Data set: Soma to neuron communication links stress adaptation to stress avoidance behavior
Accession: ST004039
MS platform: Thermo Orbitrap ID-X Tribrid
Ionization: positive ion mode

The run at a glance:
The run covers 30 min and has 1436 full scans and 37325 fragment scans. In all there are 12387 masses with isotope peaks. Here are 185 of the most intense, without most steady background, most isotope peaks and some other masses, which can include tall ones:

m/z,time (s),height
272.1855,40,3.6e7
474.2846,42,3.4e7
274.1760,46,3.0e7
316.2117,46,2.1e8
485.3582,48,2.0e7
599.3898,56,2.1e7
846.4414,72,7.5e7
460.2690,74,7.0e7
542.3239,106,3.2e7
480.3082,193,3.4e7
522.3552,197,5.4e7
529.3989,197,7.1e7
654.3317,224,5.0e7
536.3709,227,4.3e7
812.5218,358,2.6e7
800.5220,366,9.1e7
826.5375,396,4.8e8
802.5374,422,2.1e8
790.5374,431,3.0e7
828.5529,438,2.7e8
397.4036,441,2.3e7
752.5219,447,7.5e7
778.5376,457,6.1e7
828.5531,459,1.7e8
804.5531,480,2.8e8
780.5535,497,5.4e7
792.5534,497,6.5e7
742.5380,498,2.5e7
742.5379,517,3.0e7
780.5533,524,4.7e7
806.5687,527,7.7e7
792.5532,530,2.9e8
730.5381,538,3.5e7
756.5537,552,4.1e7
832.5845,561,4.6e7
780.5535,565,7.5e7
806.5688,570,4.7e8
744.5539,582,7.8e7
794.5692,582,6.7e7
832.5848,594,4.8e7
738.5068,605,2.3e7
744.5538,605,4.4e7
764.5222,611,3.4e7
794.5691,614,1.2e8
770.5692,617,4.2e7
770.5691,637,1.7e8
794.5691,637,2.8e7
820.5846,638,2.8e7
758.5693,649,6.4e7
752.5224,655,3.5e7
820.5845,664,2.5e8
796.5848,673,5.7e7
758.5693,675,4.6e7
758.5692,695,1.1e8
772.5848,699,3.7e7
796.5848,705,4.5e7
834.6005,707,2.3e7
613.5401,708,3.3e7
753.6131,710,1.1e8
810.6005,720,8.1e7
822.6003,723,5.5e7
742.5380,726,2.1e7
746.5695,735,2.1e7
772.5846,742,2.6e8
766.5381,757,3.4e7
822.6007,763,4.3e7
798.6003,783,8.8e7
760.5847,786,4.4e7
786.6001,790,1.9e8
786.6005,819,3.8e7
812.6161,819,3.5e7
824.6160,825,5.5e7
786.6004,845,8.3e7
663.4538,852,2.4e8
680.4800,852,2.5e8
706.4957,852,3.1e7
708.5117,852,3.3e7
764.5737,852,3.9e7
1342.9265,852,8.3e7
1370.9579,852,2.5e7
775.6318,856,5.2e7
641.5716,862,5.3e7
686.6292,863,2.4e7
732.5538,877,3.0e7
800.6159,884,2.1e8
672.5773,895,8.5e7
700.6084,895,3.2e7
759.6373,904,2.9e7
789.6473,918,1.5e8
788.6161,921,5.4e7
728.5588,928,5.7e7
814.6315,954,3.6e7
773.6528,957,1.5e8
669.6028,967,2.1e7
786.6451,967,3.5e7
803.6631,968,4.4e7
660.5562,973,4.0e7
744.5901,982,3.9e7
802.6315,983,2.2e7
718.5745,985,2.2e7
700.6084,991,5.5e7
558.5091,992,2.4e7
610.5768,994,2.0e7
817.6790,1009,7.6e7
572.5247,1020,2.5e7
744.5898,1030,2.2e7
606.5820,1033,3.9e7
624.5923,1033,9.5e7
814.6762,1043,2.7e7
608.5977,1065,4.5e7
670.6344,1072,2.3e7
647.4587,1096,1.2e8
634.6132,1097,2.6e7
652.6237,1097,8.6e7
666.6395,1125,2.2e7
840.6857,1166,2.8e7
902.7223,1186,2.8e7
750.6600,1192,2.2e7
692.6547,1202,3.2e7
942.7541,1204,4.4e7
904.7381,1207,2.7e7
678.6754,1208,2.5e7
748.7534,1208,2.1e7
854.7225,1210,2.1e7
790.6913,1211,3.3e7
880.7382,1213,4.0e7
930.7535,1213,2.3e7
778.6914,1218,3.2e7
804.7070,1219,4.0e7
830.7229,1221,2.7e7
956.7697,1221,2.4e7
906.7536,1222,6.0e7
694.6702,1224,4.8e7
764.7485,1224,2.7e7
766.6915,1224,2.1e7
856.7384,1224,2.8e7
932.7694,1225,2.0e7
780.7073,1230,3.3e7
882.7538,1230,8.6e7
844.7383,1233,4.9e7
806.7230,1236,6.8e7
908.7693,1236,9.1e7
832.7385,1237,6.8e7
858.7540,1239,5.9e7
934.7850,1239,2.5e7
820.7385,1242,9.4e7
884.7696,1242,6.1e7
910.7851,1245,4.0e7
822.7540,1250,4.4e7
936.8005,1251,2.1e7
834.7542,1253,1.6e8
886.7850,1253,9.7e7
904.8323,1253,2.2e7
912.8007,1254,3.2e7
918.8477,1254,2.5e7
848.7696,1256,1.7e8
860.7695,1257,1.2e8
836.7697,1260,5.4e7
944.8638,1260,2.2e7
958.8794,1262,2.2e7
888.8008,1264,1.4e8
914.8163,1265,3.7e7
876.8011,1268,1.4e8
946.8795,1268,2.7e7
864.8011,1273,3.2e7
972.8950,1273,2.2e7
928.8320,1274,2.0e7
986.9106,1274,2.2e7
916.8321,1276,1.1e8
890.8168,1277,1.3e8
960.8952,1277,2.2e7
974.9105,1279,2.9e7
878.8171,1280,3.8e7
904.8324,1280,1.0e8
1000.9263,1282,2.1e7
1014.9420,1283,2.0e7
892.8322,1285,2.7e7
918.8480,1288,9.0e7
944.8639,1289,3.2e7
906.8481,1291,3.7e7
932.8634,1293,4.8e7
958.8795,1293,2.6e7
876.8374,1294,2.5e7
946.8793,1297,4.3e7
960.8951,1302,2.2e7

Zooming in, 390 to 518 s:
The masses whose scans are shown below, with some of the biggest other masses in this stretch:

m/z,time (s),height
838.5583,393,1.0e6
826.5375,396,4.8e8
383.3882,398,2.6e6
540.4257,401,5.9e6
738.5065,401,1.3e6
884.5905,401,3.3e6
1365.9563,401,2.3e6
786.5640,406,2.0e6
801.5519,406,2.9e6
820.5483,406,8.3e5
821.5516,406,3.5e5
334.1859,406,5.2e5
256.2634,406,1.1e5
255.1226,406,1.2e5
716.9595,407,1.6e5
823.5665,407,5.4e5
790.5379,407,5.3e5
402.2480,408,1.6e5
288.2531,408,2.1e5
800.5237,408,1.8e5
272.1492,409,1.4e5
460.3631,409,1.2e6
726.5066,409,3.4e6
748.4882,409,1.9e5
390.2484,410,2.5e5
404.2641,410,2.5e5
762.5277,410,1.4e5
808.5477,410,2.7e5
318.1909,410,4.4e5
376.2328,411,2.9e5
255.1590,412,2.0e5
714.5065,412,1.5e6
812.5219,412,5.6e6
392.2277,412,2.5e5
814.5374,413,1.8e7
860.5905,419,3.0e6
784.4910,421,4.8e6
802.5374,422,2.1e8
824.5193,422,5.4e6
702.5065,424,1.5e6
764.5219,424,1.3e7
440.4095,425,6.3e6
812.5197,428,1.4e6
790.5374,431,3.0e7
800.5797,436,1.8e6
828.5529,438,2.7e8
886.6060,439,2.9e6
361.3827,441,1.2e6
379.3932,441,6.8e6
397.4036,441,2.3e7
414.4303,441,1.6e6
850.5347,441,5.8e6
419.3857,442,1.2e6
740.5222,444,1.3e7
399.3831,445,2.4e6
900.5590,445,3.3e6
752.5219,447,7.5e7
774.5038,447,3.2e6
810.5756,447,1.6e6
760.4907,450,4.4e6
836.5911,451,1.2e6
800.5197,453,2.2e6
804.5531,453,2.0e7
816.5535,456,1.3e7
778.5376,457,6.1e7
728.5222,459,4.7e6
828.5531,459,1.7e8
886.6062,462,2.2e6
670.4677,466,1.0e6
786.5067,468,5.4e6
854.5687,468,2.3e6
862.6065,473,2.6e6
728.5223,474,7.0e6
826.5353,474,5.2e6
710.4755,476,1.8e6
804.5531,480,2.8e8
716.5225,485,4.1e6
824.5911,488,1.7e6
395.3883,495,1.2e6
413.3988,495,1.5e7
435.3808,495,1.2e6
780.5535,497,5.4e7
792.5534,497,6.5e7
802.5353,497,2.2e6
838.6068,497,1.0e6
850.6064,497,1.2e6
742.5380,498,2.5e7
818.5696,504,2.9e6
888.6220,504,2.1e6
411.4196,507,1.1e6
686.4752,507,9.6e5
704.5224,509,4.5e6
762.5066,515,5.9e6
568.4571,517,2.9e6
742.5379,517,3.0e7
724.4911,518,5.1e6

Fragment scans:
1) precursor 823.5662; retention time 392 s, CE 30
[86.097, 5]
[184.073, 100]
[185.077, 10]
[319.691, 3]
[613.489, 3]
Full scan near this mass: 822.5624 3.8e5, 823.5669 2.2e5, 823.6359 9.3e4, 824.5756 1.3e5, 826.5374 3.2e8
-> A weak lead: PC 38:6;O, C46H80NO9P, [M+H]+. The selected precursor is its M+1 isotope peak. (p = 0.67)

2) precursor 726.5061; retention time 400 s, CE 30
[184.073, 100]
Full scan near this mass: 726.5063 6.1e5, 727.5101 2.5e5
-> Level 3: PC 32:4 | C40H72NO8P | [M+H]+.
Annotated peaks: 184.073: C5H15NO4P+

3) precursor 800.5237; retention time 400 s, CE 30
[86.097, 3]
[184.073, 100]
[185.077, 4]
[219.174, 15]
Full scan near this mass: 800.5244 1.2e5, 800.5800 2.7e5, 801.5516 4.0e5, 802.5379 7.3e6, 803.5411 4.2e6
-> Likely formula C46H74NO8P ([M+H]+, ion C46H75NO8P+). (p = 0.95). Class: Glycerophospholipids.
Annotated peaks: 184.073: C5H15NO4P+ | 219.174: C15H23O+

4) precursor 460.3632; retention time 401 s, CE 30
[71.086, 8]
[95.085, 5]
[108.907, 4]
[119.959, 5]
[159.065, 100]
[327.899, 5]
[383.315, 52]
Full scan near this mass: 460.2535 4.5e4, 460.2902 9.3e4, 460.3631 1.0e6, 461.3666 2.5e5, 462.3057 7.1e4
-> Ion formula C25H50NO6+; adduct and structure open. (p = 0.99). Class: Glycerolipids.
Annotated peaks: 71.086: C5H11+ | 95.085: C7H11+ | 159.065: C7H11O4+ | 383.315: C23H43O4+ (loss of C2H7NO2)

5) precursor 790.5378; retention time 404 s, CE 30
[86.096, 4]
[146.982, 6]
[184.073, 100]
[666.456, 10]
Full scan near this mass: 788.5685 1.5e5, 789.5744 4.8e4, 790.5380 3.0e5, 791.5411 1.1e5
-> Best ion formula, uncertain: C45H77NO8P+.
Annotated peaks: 86.096: C5H12N+ | 184.073: C5H15NO4P+

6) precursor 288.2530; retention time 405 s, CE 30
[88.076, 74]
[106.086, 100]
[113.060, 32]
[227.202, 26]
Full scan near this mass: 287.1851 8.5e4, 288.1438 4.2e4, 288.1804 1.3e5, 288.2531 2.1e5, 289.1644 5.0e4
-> Lauryl diethanolamide, CCCCCCCCCCCC(=O)N(CCO)CCO or a close isomer (C16H33NO3, [M+H]+). (p = 0.98). Class: Fatty Acyls.
Structure candidates for C16H33NO3 [M+H]+, most likely first: Lauryl diethanolamide, CCCCCCCCCCCC(=O)N(CCO)CCO, p=16% | something else, p=84%
Annotated peaks: 88.076: C4H10NO+ | 106.086: C4H12NO2+ | 113.060: C6H9O2+

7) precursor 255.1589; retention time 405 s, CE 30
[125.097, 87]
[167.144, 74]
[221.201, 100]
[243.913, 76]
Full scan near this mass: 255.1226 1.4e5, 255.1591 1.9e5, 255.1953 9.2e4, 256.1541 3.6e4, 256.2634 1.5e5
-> Best ion formula, uncertain: C14H23O4+. This scan alone may not settle the call. Some main peaks are unassigned, so the spectrum may be mixed. The spectrum may be mixed.

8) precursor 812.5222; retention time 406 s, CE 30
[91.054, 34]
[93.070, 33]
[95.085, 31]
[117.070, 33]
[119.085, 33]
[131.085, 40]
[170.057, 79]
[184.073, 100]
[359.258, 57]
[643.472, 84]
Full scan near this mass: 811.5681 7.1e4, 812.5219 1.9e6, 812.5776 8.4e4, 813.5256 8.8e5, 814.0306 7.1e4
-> Likely formula C47H74NO8P ([M+H]+, ion C47H75NO8P+). (p = 1.00). Class: Glycerophospholipids.
Structure candidates for C47H74NO8P [M+H]+, most likely first: CCC=CCC=CCC=CCC=CCC=CCCCC(=O)OCC(COP(=O)(O)OCCN(C)C)OC(=O)CCCC=CCC=CCC=CCC=CCC=CCC, p=43% | something else, p=57%
Annotated peaks: 91.054: C7H7+ | 93.070: C7H9+ | 95.085: C7H11+ | 117.070: C9H9+ | 119.085: C9H11+ | 131.085: C10H11+ | 170.057: C4H13NO4P+ | 184.073: C5H15NO4P+ | 359.258: C23H35O3+ | 643.472: C43H63O4+

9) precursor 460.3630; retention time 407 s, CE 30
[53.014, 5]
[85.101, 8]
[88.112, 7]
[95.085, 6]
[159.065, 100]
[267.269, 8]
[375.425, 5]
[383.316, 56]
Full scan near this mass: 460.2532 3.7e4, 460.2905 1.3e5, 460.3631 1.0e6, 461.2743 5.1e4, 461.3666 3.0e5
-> Ion formula C25H50NO6+; adduct and structure open. (p = 0.99). Class: Glycerolipids.
Annotated peaks: 85.101: C6H13+ | 95.085: C7H11+ | 159.065: C7H11O4+ | 267.269: C18H35O+ | 383.316: C23H43O4+ (loss of C2H7NO2)

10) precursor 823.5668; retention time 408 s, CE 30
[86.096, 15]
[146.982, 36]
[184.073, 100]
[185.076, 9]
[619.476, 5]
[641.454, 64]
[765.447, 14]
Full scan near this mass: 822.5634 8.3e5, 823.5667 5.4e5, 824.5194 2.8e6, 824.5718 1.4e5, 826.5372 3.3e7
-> Likely the lipid PC 38:6;O (C46H80NO9P, [M+H]+). The selected precursor is its M+1 isotope peak. (p = 0.82)

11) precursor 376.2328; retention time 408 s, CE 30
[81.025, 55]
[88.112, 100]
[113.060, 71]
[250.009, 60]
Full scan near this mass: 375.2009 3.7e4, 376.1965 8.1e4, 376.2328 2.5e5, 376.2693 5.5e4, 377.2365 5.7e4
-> Best ion formula, uncertain: C18H34NO7+. This scan alone may not settle the call. (p = 0.86).
Annotated peaks: 88.112: C5H14N+ | 113.060: C6H9O2+

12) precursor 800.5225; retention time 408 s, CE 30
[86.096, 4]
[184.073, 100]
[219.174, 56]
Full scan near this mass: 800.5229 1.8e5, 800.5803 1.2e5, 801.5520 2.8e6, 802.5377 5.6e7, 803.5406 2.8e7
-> Lipid: PC 38:9 (C46H74NO8P, [M+H]+).
Annotated peaks: 86.096: C5H12N+ | 184.073: C5H15NO4P+ | 219.174: C15H23O+

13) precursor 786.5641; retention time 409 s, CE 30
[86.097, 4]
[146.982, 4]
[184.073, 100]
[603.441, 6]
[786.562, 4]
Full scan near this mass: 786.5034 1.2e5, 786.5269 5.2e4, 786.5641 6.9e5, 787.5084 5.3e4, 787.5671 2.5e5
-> Best ion formula, uncertain: C43H81NO9P+.
Annotated peaks: 86.097: C5H12N+ | 184.073: C5H15NO4P+ | 786.562: C43H81NO9P+ (precursor)

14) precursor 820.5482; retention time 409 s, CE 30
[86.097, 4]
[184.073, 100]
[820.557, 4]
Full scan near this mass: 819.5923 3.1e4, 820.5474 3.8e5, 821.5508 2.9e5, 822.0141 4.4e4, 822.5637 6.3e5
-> Likely the lipid PC 38:7;O (C46H78NO9P, [M+H]+). (p = 0.89).
Annotated peaks: 86.097: C5H12N+ | 184.073: C5H15NO4P+

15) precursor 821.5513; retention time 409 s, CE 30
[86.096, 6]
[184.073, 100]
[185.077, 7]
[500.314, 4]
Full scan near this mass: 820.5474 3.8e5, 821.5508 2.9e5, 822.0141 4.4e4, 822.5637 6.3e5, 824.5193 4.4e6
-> A weak lead: PC 38:7;O, C46H78NO9P, [M+H]+. The selected precursor is its M+1 isotope peak. (p = 0.67)

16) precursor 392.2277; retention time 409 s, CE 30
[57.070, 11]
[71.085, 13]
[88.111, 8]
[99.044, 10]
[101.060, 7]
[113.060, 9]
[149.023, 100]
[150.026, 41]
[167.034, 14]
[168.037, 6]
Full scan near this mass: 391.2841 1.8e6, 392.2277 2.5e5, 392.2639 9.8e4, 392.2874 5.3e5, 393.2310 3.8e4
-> Best ion formula, uncertain: C18H34NO8+. This spectrum alone may not be enough to confirm it. (p = 0.73) The spectrum may be mixed.
Annotated peaks: 57.070: C4H9+ | 71.085: C5H11+ | 99.044: C5H7O2+ | 101.060: C5H9O2+ | 113.060: C6H9O2+ | 149.023: C8H5O3+ | 167.034: C8H7O4+

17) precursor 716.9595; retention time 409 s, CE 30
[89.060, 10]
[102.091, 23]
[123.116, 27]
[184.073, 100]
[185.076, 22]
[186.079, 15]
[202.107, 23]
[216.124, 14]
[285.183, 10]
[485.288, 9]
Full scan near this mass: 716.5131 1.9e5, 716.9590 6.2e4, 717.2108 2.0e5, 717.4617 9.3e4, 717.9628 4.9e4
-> Small ions: 123.116 C9H15+, 102.091 C5H12NO+, 89.060 C4H9O2+. No confident formula. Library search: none. The spectrum may be mixed.

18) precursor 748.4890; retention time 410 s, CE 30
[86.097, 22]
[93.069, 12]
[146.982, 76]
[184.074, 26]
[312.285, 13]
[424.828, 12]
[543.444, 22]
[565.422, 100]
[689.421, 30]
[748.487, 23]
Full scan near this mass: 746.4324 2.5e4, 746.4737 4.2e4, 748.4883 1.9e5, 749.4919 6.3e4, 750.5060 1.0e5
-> Appears at about the same time as scan 2, and together they fit one molecule, C40H72NO8P, as [M+H]+ there and [M+Na]+ here. Lipid PC 32:4 (C40H72NO8P, [M+Na]+); chains and positions are not fixed. (p = 0.95).
Annotated peaks: 86.097: C5H12N+ | 93.069: C7H9+ | 146.982: C2H5NaO4P+ | 543.444: C38H57NO+• | 748.487: C40H72NNaO8P+ (precursor)

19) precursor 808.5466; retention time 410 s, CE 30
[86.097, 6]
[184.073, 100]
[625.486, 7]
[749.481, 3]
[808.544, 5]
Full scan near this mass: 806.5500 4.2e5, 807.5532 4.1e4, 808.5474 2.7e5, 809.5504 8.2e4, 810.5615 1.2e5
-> Ion formula C43H80NNaO9P+; adduct and structure open. (p = 0.94). Class: Glycerophospholipids. This ion alone may not settle the call.
Annotated peaks: 86.097: C5H12N+ | 808.544: C43H80NNaO9P+ (precursor)

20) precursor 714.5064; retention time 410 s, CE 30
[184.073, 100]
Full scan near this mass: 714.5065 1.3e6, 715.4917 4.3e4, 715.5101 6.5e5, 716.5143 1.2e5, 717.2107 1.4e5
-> Likely formula C39H72NO8P ([M+H]+, ion C39H73NO8P+). (p = 0.88). Class: Glycerophospholipids.
Annotated peaks: 184.073: C5H15NO4P+

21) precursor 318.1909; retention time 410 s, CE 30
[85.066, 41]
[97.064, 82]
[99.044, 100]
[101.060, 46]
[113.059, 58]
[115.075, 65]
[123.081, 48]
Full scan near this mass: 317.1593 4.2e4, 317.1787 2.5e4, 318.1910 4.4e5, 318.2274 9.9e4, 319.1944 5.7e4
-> Best ion formula, uncertain: C15H28NO6+. (p = 0.87).
Annotated peaks: 85.066: C5H9O+ | 97.064: C6H9O+ | 99.044: C5H7O2+ | 101.060: C5H9O2+ | 113.059: C6H9O2+ | 115.075: C6H11O2+

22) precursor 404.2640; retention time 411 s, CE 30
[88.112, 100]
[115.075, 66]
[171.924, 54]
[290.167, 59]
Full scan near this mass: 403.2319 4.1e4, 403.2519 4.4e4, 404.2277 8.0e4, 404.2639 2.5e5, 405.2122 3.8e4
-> Best ion formula, uncertain: C20H38NO7+. This scan alone may not settle the call. (p = 0.89).
Annotated peaks: 88.112: C5H14N+ | 115.075: C6H11O2+

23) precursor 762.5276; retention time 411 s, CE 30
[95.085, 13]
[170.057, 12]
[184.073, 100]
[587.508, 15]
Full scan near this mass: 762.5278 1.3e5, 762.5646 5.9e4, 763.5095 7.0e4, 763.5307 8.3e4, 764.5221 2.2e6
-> Likely formula C40H76NO10P ([M+H]+, ion C40H77NO10P+). (p = 0.86). Class: Glycerophospholipids. This scan alone may not settle the call.
Annotated peaks: 95.085: C7H11+ | 170.057: C4H13NO4P+ | 184.073: C5H15NO4P+

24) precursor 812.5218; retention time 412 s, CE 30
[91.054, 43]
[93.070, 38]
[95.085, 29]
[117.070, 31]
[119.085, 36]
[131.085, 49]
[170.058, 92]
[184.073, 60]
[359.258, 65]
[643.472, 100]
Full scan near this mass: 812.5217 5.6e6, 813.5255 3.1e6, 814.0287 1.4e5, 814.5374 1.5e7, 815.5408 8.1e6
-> Ion formula C47H75NO8P+; adduct and structure open. (p = 1.00). Class: Glycerophospholipids.
Annotated peaks: 91.054: C7H7+ | 93.070: C7H9+ | 95.085: C7H11+ | 117.070: C9H9+ | 119.085: C9H11+ | 131.085: C10H11+ | 170.058: C4H13NO4P+ | 184.073: C5H15NO4P+ | 359.258: C23H35O3+ | 643.472: C43H63O4+

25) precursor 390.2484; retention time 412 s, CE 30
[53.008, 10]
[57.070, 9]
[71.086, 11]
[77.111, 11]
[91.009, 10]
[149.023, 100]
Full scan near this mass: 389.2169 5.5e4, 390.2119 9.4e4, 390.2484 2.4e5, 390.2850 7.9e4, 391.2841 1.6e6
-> Small ions: 71.086 C5H11+, 57.070 C4H9+. No confident formula. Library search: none.

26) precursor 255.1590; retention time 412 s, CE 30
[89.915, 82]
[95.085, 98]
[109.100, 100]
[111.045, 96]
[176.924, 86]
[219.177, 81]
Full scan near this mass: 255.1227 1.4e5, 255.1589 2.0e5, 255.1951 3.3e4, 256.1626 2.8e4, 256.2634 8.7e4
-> Best ion formula, uncertain: C14H23O4+. (p = 0.59).
Annotated peaks: 95.085: C7H11+ | 109.100: C8H13+ | 111.045: C6H7O2+

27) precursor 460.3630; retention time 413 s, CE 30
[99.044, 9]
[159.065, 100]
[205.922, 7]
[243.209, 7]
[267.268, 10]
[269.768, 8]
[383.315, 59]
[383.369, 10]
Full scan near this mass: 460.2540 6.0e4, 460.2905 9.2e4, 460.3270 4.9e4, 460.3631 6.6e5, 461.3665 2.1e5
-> Best ion formula, uncertain: C25H50NO6+.
Annotated peaks: 99.044: C5H7O2+ | 159.065: C7H11O4+ | 243.209: C18H27+ | 267.268: C18H35O+ | 383.315: C23H43O4+ (loss of C2H7NO2)

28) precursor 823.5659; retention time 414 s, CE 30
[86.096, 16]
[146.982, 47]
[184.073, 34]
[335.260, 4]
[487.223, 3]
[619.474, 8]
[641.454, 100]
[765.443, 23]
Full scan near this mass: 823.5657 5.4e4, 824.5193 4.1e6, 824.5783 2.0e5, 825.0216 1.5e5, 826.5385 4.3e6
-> A weak lead: PC 38:6;O, C46H80NO9P, [M+H]+. The selected precursor is its M+1 isotope peak. (p = 0.65)

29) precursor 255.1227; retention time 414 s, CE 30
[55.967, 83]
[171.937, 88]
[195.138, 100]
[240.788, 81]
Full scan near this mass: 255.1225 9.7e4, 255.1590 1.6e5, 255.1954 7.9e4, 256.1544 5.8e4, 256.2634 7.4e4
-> Best ion formula, uncertain: C13H19O5+. This scan alone may not settle the call. Some main peaks are unassigned, so the spectrum may be mixed. The spectrum may be mixed.

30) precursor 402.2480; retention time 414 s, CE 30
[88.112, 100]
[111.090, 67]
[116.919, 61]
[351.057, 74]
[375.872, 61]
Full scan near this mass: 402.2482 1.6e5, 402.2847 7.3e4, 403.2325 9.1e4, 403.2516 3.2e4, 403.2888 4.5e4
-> Best ion formula, uncertain: C20H36NO7+. This ion alone may not settle the call. Some main peaks are unassigned, so the spectrum may be mixed.

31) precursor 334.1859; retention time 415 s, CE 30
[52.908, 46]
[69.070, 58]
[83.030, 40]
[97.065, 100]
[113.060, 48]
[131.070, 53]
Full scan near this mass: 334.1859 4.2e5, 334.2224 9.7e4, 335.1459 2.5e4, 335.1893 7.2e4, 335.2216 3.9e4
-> Likely formula C15H24O7 ([M+NH4]+, ion C15H28NO7+). This scan alone may not settle the call. (p = 0.75).
Annotated peaks: 69.070: C5H9+ | 97.065: C6H9O+ | 113.060: C6H9O2+ | 131.070: C6H11O3+

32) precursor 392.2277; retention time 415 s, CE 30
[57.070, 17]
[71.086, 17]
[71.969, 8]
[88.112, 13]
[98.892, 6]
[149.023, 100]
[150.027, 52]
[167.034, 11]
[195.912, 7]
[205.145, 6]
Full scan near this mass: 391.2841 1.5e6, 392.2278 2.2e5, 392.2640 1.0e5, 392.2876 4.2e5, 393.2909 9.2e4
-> Best ion formula, uncertain: C18H34NO8+. This spectrum alone may not be enough to confirm it. (p = 0.73) The spectrum may be mixed.
Annotated peaks: 57.070: C4H9+ | 71.086: C5H11+ | 149.023: C8H5O3+ | 167.034: C8H7O4+

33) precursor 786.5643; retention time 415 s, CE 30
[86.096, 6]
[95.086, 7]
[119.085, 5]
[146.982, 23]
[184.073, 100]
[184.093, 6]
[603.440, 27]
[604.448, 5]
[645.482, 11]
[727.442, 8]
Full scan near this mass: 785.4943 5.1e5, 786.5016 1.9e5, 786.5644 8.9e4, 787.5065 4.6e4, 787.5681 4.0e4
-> Best ion formula, uncertain: C43H81NO9P+. The spectrum may be mixed.
Annotated peaks: 86.096: C5H12N+ | 95.086: C7H11+ | 119.085: C9H11+ | 184.073: C5H15NO4P+ | 645.482: C36H70O7P+

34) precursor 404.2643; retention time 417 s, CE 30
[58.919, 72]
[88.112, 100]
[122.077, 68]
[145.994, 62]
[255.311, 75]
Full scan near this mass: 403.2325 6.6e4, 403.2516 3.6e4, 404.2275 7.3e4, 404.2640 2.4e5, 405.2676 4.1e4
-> Best ion formula, uncertain: C20H38NO7+. This scan alone may not settle the call. Some main peaks are unassigned, so the spectrum may be mixed.

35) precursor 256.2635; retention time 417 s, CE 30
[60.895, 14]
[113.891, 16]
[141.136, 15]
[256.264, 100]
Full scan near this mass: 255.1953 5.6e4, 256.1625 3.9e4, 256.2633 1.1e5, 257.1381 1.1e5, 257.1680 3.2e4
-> Best ion formula, uncertain: C16H34NO+. Possibly formed in the source.

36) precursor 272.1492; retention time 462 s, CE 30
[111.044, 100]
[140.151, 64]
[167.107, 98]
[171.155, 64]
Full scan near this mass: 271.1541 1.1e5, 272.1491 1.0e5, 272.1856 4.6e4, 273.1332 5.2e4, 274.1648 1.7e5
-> Best ion formula, uncertain: C13H22NO5+. (p = 0.64).
Annotated peaks: 111.044: C6H7O2+ | 167.107: C10H15O2+

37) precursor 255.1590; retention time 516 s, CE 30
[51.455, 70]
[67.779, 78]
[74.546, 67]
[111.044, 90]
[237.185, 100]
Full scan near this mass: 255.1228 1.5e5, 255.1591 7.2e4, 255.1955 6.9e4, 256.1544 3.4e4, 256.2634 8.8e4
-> Best ion formula, uncertain: C14H23O4+. This scan alone may not settle the call. Some main peaks are unassigned, so the spectrum may be mixed. The spectrum may be mixed.

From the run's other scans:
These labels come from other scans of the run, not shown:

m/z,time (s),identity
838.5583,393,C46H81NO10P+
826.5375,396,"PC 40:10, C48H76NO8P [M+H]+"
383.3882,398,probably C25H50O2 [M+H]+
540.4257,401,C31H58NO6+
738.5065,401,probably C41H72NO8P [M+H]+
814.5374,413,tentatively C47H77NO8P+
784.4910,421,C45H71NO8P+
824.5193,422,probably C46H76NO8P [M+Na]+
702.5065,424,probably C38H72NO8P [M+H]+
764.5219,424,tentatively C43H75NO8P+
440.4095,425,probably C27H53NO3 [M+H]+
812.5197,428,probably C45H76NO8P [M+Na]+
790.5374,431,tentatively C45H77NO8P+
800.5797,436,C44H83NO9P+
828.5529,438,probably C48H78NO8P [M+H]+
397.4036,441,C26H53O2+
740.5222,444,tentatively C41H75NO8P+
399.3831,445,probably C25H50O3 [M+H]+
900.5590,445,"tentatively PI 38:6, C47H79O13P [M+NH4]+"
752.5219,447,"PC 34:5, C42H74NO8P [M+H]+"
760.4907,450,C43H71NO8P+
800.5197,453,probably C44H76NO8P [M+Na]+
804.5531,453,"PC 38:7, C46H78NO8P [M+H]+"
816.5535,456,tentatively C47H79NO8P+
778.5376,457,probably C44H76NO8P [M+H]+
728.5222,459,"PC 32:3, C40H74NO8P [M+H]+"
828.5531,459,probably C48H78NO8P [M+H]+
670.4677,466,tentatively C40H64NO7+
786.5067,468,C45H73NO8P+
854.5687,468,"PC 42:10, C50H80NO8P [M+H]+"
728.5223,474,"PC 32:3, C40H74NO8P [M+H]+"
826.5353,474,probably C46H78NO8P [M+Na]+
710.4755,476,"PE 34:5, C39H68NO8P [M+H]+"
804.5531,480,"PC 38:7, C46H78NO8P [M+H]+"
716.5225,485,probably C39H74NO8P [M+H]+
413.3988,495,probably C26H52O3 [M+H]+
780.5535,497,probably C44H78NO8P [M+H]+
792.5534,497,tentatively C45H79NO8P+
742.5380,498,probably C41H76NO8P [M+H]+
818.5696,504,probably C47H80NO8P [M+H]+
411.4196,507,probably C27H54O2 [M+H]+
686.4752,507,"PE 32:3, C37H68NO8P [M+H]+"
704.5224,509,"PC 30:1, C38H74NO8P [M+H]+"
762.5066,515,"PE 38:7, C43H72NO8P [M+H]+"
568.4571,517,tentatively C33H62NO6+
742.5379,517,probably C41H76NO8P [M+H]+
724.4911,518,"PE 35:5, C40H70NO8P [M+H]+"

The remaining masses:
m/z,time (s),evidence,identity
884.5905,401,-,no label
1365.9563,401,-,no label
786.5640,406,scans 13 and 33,tentatively C43H81NO9P+
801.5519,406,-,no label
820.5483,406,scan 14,"likely PC 38:7;O, C46H78NO9P [M+H]+"
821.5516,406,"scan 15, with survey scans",probably an isotope peak of 820.5483
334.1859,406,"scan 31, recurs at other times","probably C15H24O7 [M+NH4]+ (perhaps background, or a peak's tail)"
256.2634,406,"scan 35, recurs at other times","tentatively C16H34NO+ (perhaps background, or a peak's tail)"
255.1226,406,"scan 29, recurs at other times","tentatively C13H19O5+ (the spectrum may be mixed) (perhaps background, or a peak's tail)"
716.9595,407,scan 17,no label
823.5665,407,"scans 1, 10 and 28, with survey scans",probably an isotope peak of 822.5635
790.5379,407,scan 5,tentatively C45H77NO8P+
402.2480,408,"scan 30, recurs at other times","tentatively C20H36NO7+ (the spectrum may be mixed) (perhaps background, or a peak's tail)"
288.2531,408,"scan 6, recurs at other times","Lauryl diethanolamide or an isomer, C16H33NO3 [M+H]+, usually a lab contaminant (perhaps background, or a peak's tail)"
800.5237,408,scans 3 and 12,"PC 38:9, C46H74NO8P [M+H]+"
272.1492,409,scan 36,tentatively C13H22NO5+
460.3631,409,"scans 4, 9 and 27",C25H50NO6+
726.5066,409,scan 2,"PC 32:4, C40H72NO8P [M+H]+"
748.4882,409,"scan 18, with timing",probably [M+Na]+ of the molecule that gives 726.5066 (PC 32:4)
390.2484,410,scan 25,no label
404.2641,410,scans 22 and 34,tentatively C20H38NO7+
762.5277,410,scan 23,probably C40H76NO10P [M+H]+
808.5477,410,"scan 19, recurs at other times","probably C43H80NNaO9P+ (perhaps background, or a peak's tail)"
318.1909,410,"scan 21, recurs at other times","tentatively C15H28NO6+ (perhaps background, or a peak's tail)"
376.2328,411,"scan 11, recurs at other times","tentatively C18H34NO7+ (perhaps background, or a peak's tail)"
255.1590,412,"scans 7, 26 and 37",tentatively C14H23O4+ (the spectrum may be mixed)
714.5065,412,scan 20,probably C39H72NO8P [M+H]+
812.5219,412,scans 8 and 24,probably C47H74NO8P [M+H]+
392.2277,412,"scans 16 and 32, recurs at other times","tentatively C18H34NO8+ (the spectrum may be mixed) (perhaps background, or a peak's tail)"
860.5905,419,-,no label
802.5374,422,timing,probably [M+H]+ of the molecule that gives 824.5193 (C46H76NO8P)
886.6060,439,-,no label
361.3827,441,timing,probably [M+H-2H2O]+ of the molecule that gives 397.4036 (C26H52O2)
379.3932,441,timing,probably [M+H-H2O]+ of the molecule that gives 397.4036 (C26H52O2)
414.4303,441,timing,probably [M+NH4]+ of the molecule that gives 397.4036 (C26H52O2)
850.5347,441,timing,probably [M+Na]+ of the molecule that gives 828.5529 (C48H78NO8P)
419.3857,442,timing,probably [M+Na]+ of the molecule that gives 397.4036 (C26H52O2)
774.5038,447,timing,probably [M+Na]+ of the molecule that gives 752.5219 (PC 34:5)
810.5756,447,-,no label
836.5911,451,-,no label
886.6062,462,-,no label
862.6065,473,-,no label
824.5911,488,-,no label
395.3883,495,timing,probably [M+H-H2O]+ of the molecule that gives 413.3988 (C26H52O3)
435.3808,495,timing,probably [M+Na]+ of the molecule that gives 413.3988 (C26H52O3)
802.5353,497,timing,probably [M+Na]+ of the molecule that gives 780.5535 (C44H78NO8P)
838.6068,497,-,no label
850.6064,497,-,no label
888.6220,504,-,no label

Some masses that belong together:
- At 409 s, 2 masses probably come from one molecule, PC 32:4 (C40H72NO8P): 726.5066 [M+H]+ and 748.4882 [M+Na]+.
- At 422 s, 2 masses probably come from one molecule, C46H76NO8P: 824.5193 [M+Na]+ and 802.5374 [M+H]+.
- At 438 s, 2 masses probably come from one molecule, C48H78NO8P: 828.5529 [M+H]+ and 850.5347 [M+Na]+.
- At 441 s, 5 masses probably come from one molecule, C26H52O2: 397.4036 [M+H]+, 419.3857 [M+Na]+, 414.4303 [M+NH4]+, 379.3932 [M+H-H2O]+ and 361.3827 [M+H-2H2O]+.
- At 447 s, 2 masses probably come from one molecule, PC 34:5 (C42H74NO8P): 752.5219 [M+H]+ and 774.5038 [M+Na]+.
- At 495 s, 3 masses probably come from one molecule, C26H52O3: 413.3988 [M+H]+, 435.3808 [M+Na]+ and 395.3883 [M+H-H2O]+.
- At 497 s, 2 masses probably come from one molecule, C44H78NO8P: 780.5535 [M+H]+ and 802.5353 [M+Na]+.